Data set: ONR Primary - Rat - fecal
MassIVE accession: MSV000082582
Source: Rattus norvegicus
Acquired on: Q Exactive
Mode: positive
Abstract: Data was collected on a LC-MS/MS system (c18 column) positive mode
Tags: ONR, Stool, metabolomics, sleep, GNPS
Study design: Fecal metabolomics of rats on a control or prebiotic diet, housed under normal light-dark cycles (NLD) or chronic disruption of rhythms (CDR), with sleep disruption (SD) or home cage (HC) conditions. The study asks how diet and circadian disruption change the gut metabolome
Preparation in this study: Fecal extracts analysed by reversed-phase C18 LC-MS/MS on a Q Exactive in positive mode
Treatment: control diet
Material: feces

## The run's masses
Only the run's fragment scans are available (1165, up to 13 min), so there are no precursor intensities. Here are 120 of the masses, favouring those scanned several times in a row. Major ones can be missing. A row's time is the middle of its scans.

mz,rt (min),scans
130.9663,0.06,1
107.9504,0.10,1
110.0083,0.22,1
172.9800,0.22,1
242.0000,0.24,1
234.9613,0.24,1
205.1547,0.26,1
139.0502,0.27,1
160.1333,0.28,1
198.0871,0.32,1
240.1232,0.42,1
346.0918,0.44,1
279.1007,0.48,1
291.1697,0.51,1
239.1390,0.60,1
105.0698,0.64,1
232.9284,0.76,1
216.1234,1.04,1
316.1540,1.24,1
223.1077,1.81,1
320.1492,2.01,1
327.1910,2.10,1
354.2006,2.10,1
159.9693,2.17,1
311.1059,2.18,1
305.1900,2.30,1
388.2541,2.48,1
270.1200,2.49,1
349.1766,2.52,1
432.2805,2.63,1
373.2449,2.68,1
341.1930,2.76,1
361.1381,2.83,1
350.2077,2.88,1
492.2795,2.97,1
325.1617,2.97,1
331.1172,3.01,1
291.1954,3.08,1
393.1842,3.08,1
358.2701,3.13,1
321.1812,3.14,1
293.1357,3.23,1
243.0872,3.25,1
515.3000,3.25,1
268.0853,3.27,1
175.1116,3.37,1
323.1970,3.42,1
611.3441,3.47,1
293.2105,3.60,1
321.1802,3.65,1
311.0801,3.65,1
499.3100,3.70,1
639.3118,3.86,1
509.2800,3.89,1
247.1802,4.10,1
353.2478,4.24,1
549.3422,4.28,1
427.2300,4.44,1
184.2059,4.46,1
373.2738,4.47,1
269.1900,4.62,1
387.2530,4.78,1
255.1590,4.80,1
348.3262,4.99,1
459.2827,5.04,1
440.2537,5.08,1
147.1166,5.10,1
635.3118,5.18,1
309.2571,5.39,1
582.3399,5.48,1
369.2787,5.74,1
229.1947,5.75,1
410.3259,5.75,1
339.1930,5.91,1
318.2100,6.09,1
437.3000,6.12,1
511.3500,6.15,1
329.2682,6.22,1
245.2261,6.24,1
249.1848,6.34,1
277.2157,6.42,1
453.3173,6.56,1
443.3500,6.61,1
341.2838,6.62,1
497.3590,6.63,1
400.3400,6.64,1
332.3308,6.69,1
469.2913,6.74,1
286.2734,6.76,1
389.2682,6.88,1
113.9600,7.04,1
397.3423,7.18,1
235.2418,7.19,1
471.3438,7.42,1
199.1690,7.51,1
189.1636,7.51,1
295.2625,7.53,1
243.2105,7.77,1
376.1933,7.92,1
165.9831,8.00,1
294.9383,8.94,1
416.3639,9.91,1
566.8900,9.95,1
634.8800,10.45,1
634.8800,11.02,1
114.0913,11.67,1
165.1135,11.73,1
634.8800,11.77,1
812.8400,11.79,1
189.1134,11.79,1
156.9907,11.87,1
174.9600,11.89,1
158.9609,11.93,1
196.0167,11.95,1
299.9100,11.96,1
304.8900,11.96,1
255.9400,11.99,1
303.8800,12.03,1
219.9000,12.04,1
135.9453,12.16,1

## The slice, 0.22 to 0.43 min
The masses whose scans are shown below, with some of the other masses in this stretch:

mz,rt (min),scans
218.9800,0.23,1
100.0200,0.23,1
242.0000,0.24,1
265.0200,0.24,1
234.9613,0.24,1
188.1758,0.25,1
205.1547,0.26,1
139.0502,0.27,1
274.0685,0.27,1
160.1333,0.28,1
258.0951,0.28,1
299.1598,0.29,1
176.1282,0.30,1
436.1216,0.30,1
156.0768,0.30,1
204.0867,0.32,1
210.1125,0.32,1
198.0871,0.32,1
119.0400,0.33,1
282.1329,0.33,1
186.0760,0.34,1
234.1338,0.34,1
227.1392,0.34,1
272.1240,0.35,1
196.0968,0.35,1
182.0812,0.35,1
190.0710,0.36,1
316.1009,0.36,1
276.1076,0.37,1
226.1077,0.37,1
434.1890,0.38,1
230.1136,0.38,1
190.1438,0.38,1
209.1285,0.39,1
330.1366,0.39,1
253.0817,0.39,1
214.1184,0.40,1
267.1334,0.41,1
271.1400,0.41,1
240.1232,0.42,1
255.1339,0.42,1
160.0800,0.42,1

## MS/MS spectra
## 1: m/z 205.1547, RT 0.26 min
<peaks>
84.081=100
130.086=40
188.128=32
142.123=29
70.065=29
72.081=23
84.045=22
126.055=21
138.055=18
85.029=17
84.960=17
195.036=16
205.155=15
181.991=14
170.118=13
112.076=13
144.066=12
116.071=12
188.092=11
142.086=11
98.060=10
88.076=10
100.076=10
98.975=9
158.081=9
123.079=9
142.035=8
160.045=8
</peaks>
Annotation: Composition C9H21N2O3+; not identified further.
Candidates for C9H20N2O3 [M+H]+, with the chance of each:
  6-amino-2-(2-hydroxypropylamino)hexanoic acid, CC(O)CNC(CCCCN)C(=O)O (0.24)
  CC(CO)NC(CCCCN)C(=O)O (0.15)
  2-amino-6-(1-hydroxypropan-2-ylamino)hexanoic acid, CC(CO)NCCCCC(N)C(=O)O (0.04)
  CC(O)CNCCCCC(N)C(=O)O (in silico) (0.03)
  not listed (0.54)
Annotated peaks:
  70.065: C4H8N+
  72.081: C4H10N+
  84.045: C4H6NO+
  84.081: C5H10N+
  85.029: C4H5O2+
  88.076: C4H10NO+
  98.060: C5H8NO+
  100.076: C5H10NO+
  112.076: C6H10NO+
  116.071: C5H10NO2+ loss of C4H11NO
  130.086: C6H12NO2+ loss of C3H9NO
  142.086: C7H12NO2+
  142.123: C8H16NO+ loss of CH5NO2
  170.118: C9H16NO2+ loss of H2O + NH3
  188.128: C9H18NO3+ loss of NH3
  205.155: C9H21N2O3+ (precursor)

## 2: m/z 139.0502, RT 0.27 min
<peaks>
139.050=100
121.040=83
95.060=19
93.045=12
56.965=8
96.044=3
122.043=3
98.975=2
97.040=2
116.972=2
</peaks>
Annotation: Putatively Urocanic acid (C6H6N2O2, [M+H]+): O=C(O)C=Cc1c[nH]cn1.
Annotated peaks:
  93.045: C5H5N2+ loss of CH2O2
  95.060: C5H7N2+ loss of CO2
  97.040: C4H5N2O+ loss of C2H2O
  121.040: C6H5N2O+ loss of H2O
  139.050: C6H7N2O2+ (precursor)

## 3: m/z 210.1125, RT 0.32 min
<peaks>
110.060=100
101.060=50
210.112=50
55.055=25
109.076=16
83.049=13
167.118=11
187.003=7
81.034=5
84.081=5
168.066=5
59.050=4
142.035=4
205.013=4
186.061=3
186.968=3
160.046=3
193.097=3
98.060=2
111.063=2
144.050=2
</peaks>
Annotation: Composition C11H16NO3+; not identified further.
Candidates for C11H15NO3 [M+H]+, with the chance of each:
  5-(4-methyl-2-oxo-1-pyridinyl)pentanoic acid, Cc1ccn(CCCCC(=O)O)c(=O)c1 (0.06)
  5-(3-methyl-2-oxo-1-pyridinyl)pentanoic acid, Cc1cccn(CCCCC(=O)O)c1=O (0.04)
  not listed (0.90)
Annotated peaks:
  55.055: C4H7+
  59.050: C3H7O+
  81.034: C5H5O+
  83.049: C5H7O+
  84.081: C5H10N+
  101.060: C5H9O2+
  110.060: C6H8NO+
  168.066: C8H10NO3+ loss of C3H6
  210.112: C11H16NO3+ (precursor)

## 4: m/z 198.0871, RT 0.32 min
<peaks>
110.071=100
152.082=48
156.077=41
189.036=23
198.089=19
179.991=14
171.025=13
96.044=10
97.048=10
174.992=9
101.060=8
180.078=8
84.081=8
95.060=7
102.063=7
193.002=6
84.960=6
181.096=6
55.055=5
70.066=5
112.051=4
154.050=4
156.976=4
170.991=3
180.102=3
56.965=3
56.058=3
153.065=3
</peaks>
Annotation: Formula C8H11N3O3, ion [M+H]+. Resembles N-Acetylhistidine (CC(=O)NC(Cc1c[nH]cn1)C(=O)O) but not peak for peak; possibly an isomer.
Annotated peaks:
  95.060: C5H7N2+
  110.071: C5H8N3+ loss of C3H4O3
  152.082: C7H10N3O+ loss of CH2O2
  153.065: C7H9N2O2+ loss of CH3NO
  156.077: C6H10N3O2+ loss of C2H2O
  198.089: C8H12N3O3+ (precursor)

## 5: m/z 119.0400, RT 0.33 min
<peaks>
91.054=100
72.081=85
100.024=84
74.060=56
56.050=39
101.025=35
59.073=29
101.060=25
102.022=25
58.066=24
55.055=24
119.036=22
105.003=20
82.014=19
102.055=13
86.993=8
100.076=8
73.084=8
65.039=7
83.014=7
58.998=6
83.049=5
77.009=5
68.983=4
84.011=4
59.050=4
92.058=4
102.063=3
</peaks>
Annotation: By mass alone: 74.060 C3H8NO+, 58.066 C3H8N+, 56.050 C3H6N+, 55.055 C4H7+.

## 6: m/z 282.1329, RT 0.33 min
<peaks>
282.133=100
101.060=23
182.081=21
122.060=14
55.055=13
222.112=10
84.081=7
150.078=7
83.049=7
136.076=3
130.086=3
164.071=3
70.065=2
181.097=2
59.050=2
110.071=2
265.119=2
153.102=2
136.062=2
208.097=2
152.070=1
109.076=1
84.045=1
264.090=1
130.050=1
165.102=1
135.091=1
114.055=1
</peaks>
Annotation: Best ion formula, uncertain: C14H20NO5+. A better scan would help confirm this.
Annotated peaks:
  55.055: C4H7+
  59.050: C3H7O+
  70.065: C4H8N+
  83.049: C5H7O+
  84.081: C5H10N+
  101.060: C5H9O2+
  122.060: C7H8NO+
  130.086: C6H12NO2+
  136.076: C8H10NO+
  152.070: C8H10NO2+
  164.071: C9H10NO2+
  182.081: C9H12NO3+
  208.097: C11H14NO3+ loss of C3H6O2
  222.112: C12H16NO3+ loss of C2H4O2
  282.133: C14H20NO5+ (precursor)

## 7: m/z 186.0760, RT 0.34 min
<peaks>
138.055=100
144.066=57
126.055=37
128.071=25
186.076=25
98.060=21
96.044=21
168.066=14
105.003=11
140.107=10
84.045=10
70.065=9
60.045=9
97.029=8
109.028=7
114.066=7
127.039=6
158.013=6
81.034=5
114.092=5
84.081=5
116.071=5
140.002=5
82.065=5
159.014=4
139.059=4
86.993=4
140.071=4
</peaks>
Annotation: Composition C8H12NO4+; not identified further.
Annotated peaks:
  60.045: C2H6NO+
  70.065: C4H8N+
  81.034: C5H5O+
  82.065: C5H8N+
  84.045: C4H6NO+
  84.081: C5H10N+
  96.044: C5H6NO+ loss of C3H6O3
  97.029: C5H5O2+ loss of C3H7NO2
  98.060: C5H8NO+ loss of C3H4O3
  109.028: C6H5O2+ loss of C2H7NO2
  114.092: C6H12NO+ loss of C2O3
  116.071: C5H10NO2+ loss of C3H2O2
  126.055: C6H8NO2+ loss of C2H4O2
  127.039: C6H7O3+ loss of C2H5NO
  128.071: C6H10NO2+ loss of C2H2O2
  138.055: C7H8NO2+ loss of CH4O2
  144.066: C6H10NO3+ loss of C2H2O
  168.066: C8H10NO3+ loss of H2O
  186.076: C8H12NO4+ (precursor)

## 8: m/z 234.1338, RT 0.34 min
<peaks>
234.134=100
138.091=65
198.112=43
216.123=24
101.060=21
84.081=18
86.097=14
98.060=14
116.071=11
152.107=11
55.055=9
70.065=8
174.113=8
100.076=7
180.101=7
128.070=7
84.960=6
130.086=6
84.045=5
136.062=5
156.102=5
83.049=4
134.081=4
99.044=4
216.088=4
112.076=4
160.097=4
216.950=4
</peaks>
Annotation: Ion C10H20NO5+, likely [M+H]+ of C10H19NO5; structure open.
Annotated peaks:
  55.055: C4H7+
  70.065: C4H8N+
  83.049: C5H7O+
  84.045: C4H6NO+
  84.081: C5H10N+
  86.097: C5H12N+
  98.060: C5H8NO+
  99.044: C5H7O2+
  100.076: C5H10NO+
  101.060: C5H9O2+
  112.076: C6H10NO+
  116.071: C5H10NO2+
  128.070: C6H10NO2+
  130.086: C6H12NO2+
  134.081: C5H12NO3+
  138.091: C8H12NO+
  152.107: C9H14NO+
  156.102: C8H14NO2+ loss of C2H6O3
  160.097: C7H14NO3+ loss of C3H6O2
  174.113: C8H16NO3+ loss of C2H4O2
  180.101: C10H14NO2+ loss of 3 H2O
  198.112: C10H16NO3+ loss of 2 H2O
  216.123: C10H18NO4+ loss of H2O
  234.134: C10H20NO5+ (precursor)

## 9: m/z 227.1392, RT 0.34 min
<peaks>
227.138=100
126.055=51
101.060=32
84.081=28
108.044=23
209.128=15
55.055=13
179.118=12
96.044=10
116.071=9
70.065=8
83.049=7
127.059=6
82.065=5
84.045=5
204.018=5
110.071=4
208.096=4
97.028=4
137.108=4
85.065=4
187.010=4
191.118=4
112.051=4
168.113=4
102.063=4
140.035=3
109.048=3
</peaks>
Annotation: Composition C11H19N2O3+; not identified further.
Annotated peaks:
  55.055: C4H7+
  70.065: C4H8N+
  82.065: C5H8N+
  83.049: C5H7O+
  84.045: C4H6NO+
  84.081: C5H10N+
  85.065: C5H9O+
  96.044: C5H6NO+
  97.028: C5H5O2+
  101.060: C5H9O2+
  108.044: C6H6NO+
  116.071: C5H10NO2+
  126.055: C6H8NO2+
  137.108: C8H13N2+ loss of C3H6O3
  140.035: C6H6NO3+ loss of C5H13N
  179.118: C10H15N2O+ loss of CH4O2
  191.118: C11H15N2O+ loss of 2 H2O
  209.128: C11H17N2O2+ loss of H2O
  227.138: C11H19N2O3+ (precursor)

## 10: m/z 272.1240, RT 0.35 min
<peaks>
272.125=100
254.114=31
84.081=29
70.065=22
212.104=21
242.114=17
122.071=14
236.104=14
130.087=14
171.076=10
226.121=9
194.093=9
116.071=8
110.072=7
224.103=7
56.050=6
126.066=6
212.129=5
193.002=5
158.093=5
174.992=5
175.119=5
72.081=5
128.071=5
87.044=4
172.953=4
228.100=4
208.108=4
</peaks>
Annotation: Composition C11H18N3O5+; not identified further.
Annotated peaks:
  56.050: C3H6N+
  70.065: C4H8N+
  72.081: C4H10N+
  84.081: C5H10N+
  87.044: C4H7O2+
  110.072: C5H8N3+
  116.071: C5H10NO2+
  122.071: C6H8N3+
  126.066: C5H8N3O+
  128.071: C6H10NO2+
  130.087: C6H12NO2+
  158.093: C6H12N3O2+
  171.076: C7H11N2O3+
  194.093: C9H12N3O2+ loss of C2H6O3
  208.108: C10H14N3O2+ loss of CH2O2 + H2O
  212.104: C9H14N3O3+ loss of C2H4O2
  224.103: C10H14N3O3+ loss of CH4O2
  242.114: C10H16N3O4+ loss of CH2O
  254.114: C11H16N3O4+ loss of H2O
  272.125: C11H18N3O5+ (precursor)

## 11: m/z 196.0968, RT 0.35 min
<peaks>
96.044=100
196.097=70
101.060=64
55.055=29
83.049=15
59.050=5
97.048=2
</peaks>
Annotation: Composition C10H14NO3+; not identified further.
Candidates for C10H13NO3 [M+H]+, with the chance of each:
  5-(4-oxo-1-pyridinyl)pentanoic acid, O=C(O)CCCCn1ccc(=O)cc1 (0.14)
  O=C([O-])CCCC[n+]1cccc(O)c1 (in silico) (0.03)
  not listed (0.83)
Annotated peaks:
  55.055: C4H7+
  59.050: C3H7O+
  83.049: C5H7O+
  96.044: C5H6NO+
  101.060: C5H9O2+ loss of C5H5NO
  196.097: C10H14NO3+ (precursor)

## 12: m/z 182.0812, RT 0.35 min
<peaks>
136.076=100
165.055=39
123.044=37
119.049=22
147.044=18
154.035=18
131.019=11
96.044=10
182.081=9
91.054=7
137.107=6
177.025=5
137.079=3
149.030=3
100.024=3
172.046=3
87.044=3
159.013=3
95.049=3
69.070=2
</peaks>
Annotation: C9H11NO3, seen as [M+H]+. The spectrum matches Tyrosine, NC(Cc1ccc(O)cc1)C(=O)O (MSI level 2).
Annotated peaks:
  91.054: C7H7+ loss of C2H5NO3
  95.049: C6H7O+ loss of C3H5NO2
  119.049: C8H7O+ loss of CH5NO2
  123.044: C7H7O2+ loss of C2H5NO
  136.076: C8H10NO+ loss of CH2O2
  147.044: C9H7O2+ loss of H2O + NH3
  165.055: C9H9O3+ loss of NH3
  182.081: C9H12NO3+ (precursor)

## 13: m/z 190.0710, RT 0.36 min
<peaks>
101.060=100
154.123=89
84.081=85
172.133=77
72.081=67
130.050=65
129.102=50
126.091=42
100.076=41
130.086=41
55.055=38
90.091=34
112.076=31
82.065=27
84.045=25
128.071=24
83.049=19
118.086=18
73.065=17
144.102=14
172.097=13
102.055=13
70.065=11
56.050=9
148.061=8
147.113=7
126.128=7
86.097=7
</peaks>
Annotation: Tentatively N-acetyl-dl-glutamic acid, CC(=O)NC(CCC(=O)O)C(=O)O or a related isomer (C7H11NO5, [M+H]+). Likely class: Carboxylic acids and derivatives.
Candidates for C7H11NO5 [M+H]+, with the chance of each:
  N-acetyl-dl-glutamic acid, CC(=O)NC(CCC(=O)O)C(=O)O (0.46)
  not listed (0.54)
Annotated peaks:
  55.055: C4H7+
  56.050: C3H6N+
  70.065: C4H8N+
  72.081: C4H10N+
  73.065: C4H9O+
  82.065: C5H8N+
  83.049: C5H7O+
  84.045: C4H6NO+
  84.081: C5H10N+
  90.091: C4H12NO+ loss of C3O4
  100.076: C5H10NO+ loss of C2H2O4
  101.060: C5H9O2+ loss of C2H3NO3
  102.055: C4H8NO2+ loss of C3H4O3
  112.076: C6H10NO+ loss of CH2O4
  118.086: C5H12NO2+ loss of C2O3
  128.071: C6H10NO2+ loss of CH2O3
  130.050: C5H8NO3+ loss of C2H4O2
  148.061: C5H10NO4+ loss of C2H2O

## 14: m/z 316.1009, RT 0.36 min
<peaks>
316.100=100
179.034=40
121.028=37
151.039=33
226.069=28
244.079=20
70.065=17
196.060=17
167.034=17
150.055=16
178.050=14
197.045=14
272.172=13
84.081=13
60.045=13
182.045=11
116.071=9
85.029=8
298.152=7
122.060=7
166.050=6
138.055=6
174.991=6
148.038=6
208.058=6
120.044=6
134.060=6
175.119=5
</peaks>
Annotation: Candidate ion formulas, none certain: C11H19NNaO8+, score 0.21. By mass alone: 138.055 C7H8NO2+, 122.060 C7H8NO+, 116.071 C5H10NO2+, 85.029 C4H5O2+, 84.081 C5H10N+, 70.065 C4H8N+, 60.045 C2H6NO+.

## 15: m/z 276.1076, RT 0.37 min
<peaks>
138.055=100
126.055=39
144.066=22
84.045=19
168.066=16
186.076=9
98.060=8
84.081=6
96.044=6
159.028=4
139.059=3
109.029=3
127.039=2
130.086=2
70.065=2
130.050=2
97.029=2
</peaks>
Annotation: Composition C11H18NO7+; not identified further. Likely class: Organooxygen compounds.
Annotated peaks:
  84.045: C4H6NO+
  84.081: C5H10N+
  96.044: C5H6NO+
  98.060: C5H8NO+
  126.055: C6H8NO2+
  138.055: C7H8NO2+
  144.066: C6H10NO3+
  159.028: C6H7O5+
  168.066: C8H10NO3+
  186.076: C8H12NO4+ loss of C3H6O3

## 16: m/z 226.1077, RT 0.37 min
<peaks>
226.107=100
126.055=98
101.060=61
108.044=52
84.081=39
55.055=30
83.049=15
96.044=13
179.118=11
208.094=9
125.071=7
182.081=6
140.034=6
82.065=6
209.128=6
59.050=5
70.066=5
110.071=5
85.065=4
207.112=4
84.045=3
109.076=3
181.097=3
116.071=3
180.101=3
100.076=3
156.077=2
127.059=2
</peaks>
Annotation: Ion C11H16NO4+, likely [M+H]+ of C11H15NO4; structure open.
Candidates for C11H15NO4 [M+H]+, with the chance of each:
  5-(3-hydroxy-2-methyl-4-oxo-1-pyridinyl)pentanoic acid, Cc1c(O)c(=O)ccn1CCCCC(=O)O (0.24)
  not listed (0.76)
Annotated peaks:
  55.055: C4H7+
  59.050: C3H7O+
  70.066: C4H8N+
  82.065: C5H8N+
  83.049: C5H7O+
  84.081: C5H10N+
  85.065: C5H9O+
  96.044: C5H6NO+
  101.060: C5H9O2+
  108.044: C6H6NO+
  126.055: C6H8NO2+
  140.034: C6H6NO3+ loss of C5H10O
  182.081: C9H12NO3+ loss of C2H4O
  226.107: C11H16NO4+ (precursor)

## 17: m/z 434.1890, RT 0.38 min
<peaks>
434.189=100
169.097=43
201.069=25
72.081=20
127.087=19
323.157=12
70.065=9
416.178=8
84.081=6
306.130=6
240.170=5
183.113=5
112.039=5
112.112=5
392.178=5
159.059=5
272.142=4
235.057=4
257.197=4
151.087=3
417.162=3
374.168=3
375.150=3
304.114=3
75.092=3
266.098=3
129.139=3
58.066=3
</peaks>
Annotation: Ion C17H32N5O4S2+, likely [M+H]+ of C17H31N5O4S2; structure open. Likely class: Carboxylic acids and derivatives.
Annotated peaks:
  58.066: C3H8N+
  70.065: C4H8N+
  72.081: C4H10N+
  75.092: C3H11N2+
  84.081: C5H10N+
  112.039: C5H6NO2+
  112.112: C7H14N+
  127.087: C6H11N2O+
  129.139: C7H17N2+
  151.087: C8H11N2O+
  159.059: C6H11N2OS+
  169.097: C8H13N2O2+
  183.113: C9H15N2O2+
  235.057: C8H15N2O2S2+
  240.170: C12H22N3O2+
  257.197: C12H25N4O2+
  272.142: C12H22N3O2S+
  306.130: C12H24N3O2S2+
  323.157: C12H27N4O2S2+
  374.168: C15H28N5O2S2+ loss of C2H4O2
  392.178: C15H30N5O3S2+ loss of C2H2O
  416.178: C17H30N5O3S2+ loss of H2O
  417.162: C17H29N4O4S2+ loss of NH3
  434.189: C17H32N5O4S2+ (precursor)

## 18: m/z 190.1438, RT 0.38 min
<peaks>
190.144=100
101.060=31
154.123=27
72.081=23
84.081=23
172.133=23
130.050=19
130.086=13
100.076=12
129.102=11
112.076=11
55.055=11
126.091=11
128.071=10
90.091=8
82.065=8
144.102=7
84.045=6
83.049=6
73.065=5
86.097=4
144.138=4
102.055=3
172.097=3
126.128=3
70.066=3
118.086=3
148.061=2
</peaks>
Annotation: Ion C9H20NO3+, likely [M+H]+ of C9H19NO3; structure open.
Candidates for C9H19NO3 [M+H]+, with the chance of each:
  CC(O)C(C)NCCCCC(=O)O (in silico) (0.08)
  5-(4-hydroxybutylamino)pentanoic acid, O=C(O)CCCCNCCCCO (0.07)
  not listed (0.85)
Annotated peaks:
  55.055: C4H7+
  70.066: C4H8N+
  72.081: C4H10N+
  73.065: C4H9O+
  82.065: C5H8N+
  83.049: C5H7O+
  84.045: C4H6NO+
  84.081: C5H10N+
  86.097: C5H12N+
  90.091: C4H12NO+
  100.076: C5H10NO+ loss of C4H10O2
  101.060: C5H9O2+ loss of C4H11NO
  102.055: C4H8NO2+ loss of C5H12O
  112.076: C6H10NO+
  118.086: C5H12NO2+ loss of C4H8O
  126.091: C7H12NO+
  126.128: C8H16N+ loss of CH2O2 + H2O
  128.071: C6H10NO2+
  130.086: C6H12NO2+ loss of C3H8O
  144.102: C7H14NO2+ loss of C2H6O
  144.138: C8H18NO+ loss of CH2O2
  154.123: C9H16NO+ loss of 2 H2O
  172.133: C9H18NO2+ loss of H2O
  190.144: C9H20NO3+ (precursor)

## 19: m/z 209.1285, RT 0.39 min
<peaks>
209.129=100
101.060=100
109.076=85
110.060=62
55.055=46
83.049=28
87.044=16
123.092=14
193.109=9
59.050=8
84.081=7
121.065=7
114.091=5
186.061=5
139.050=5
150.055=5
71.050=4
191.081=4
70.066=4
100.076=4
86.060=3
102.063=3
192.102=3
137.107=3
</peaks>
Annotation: Best ion formula, uncertain: C11H17N2O2+.
Annotated peaks:
  55.055: C4H7+
  59.050: C3H7O+
  71.050: C4H7O+
  83.049: C5H7O+
  84.081: C5H10N+
  87.044: C4H7O2+
  101.060: C5H9O2+
  109.076: C6H9N2+
  110.060: C6H8NO+ loss of C5H9NO
  114.091: C6H12NO+ loss of C5H5NO
  121.065: C8H9O+ loss of C3H8N2O
  123.092: C7H11N2+ loss of C4H6O2
  139.050: C6H7N2O2+ loss of C5H10
  150.055: C8H8NO2+ loss of C3H9N
  209.129: C11H17N2O2+ (precursor)

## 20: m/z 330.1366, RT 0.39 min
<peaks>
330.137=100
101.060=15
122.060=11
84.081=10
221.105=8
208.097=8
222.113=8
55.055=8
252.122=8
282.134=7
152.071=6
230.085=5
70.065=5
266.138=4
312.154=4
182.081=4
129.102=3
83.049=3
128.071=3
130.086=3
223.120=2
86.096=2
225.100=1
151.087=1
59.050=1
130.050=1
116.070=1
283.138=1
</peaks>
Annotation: Candidate ion formulas, none certain: C15H24NO5S+, score 0.80. If right, neutral C15H23NO5S, [M+H]+. Under C15H24NO5S+: fragments: 282.134 C14H20NO5+, 266.138 C14H20NO4+, 252.122 C13H18NO4+, 230.085 C10H16NO3S+, 222.113 C12H16NO3+, 208.097 C11H14NO3+, 182.081 C9H12NO3+, 152.071 C8H10NO2+, 130.086 C6H12NO2+, 130.050 C5H8NO3+, 128.071 C6H10NO2+, 122.060 C7H8NO+, 116.070 C5H10NO2+, 101.060 C5H9O2+, 86.096 C5H12N+, 84.081 C5H10N+, 83.049 C5H7O+, 70.065 C4H8N+, 59.050 C3H7O+, 55.055 C4H7+. Precursor loses CH4S to 282.134.

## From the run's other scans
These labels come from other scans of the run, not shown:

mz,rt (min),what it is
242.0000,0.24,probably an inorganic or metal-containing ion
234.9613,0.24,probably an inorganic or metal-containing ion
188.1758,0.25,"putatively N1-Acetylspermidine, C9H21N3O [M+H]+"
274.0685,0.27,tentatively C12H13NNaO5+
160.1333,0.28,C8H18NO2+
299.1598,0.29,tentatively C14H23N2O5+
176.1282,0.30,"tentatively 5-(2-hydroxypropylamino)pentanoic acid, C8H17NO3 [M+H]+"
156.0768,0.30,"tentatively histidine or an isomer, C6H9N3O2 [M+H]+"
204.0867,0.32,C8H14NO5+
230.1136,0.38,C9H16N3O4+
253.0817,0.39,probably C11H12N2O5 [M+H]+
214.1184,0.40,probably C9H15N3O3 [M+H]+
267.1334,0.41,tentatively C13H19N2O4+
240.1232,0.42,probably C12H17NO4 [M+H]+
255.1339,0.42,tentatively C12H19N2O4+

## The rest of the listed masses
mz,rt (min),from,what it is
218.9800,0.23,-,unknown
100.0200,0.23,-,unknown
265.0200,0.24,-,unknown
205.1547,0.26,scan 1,C9H21N2O3+
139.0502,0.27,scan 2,"putatively Urocanic acid, C6H6N2O2 [M+H]+"
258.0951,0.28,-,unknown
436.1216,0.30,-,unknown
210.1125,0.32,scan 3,C11H16NO3+
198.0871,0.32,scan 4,"tentatively N-Acetylhistidine or an isomer, C8H11N3O3 [M+H]+"
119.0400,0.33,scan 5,unknown
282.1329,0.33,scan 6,tentatively C14H20NO5+
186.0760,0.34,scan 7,C8H12NO4+
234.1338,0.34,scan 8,probably C10H19NO5 [M+H]+
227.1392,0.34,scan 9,C11H19N2O3+
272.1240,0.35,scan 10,C11H18N3O5+
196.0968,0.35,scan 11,C10H14NO3+
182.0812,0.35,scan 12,"putatively Tyrosine, C9H11NO3 [M+H]+"
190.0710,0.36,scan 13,"tentatively N-acetyl-dl-glutamic acid or an isomer, C7H11NO5 [M+H]+"
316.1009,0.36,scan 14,unknown
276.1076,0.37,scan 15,C11H18NO7+
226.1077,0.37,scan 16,probably C11H15NO4 [M+H]+
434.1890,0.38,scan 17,probably C17H31N5O4S2 [M+H]+
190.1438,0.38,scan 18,probably C9H19NO3 [M+H]+
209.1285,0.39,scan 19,tentatively C11H17N2O2+
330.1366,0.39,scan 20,unknown
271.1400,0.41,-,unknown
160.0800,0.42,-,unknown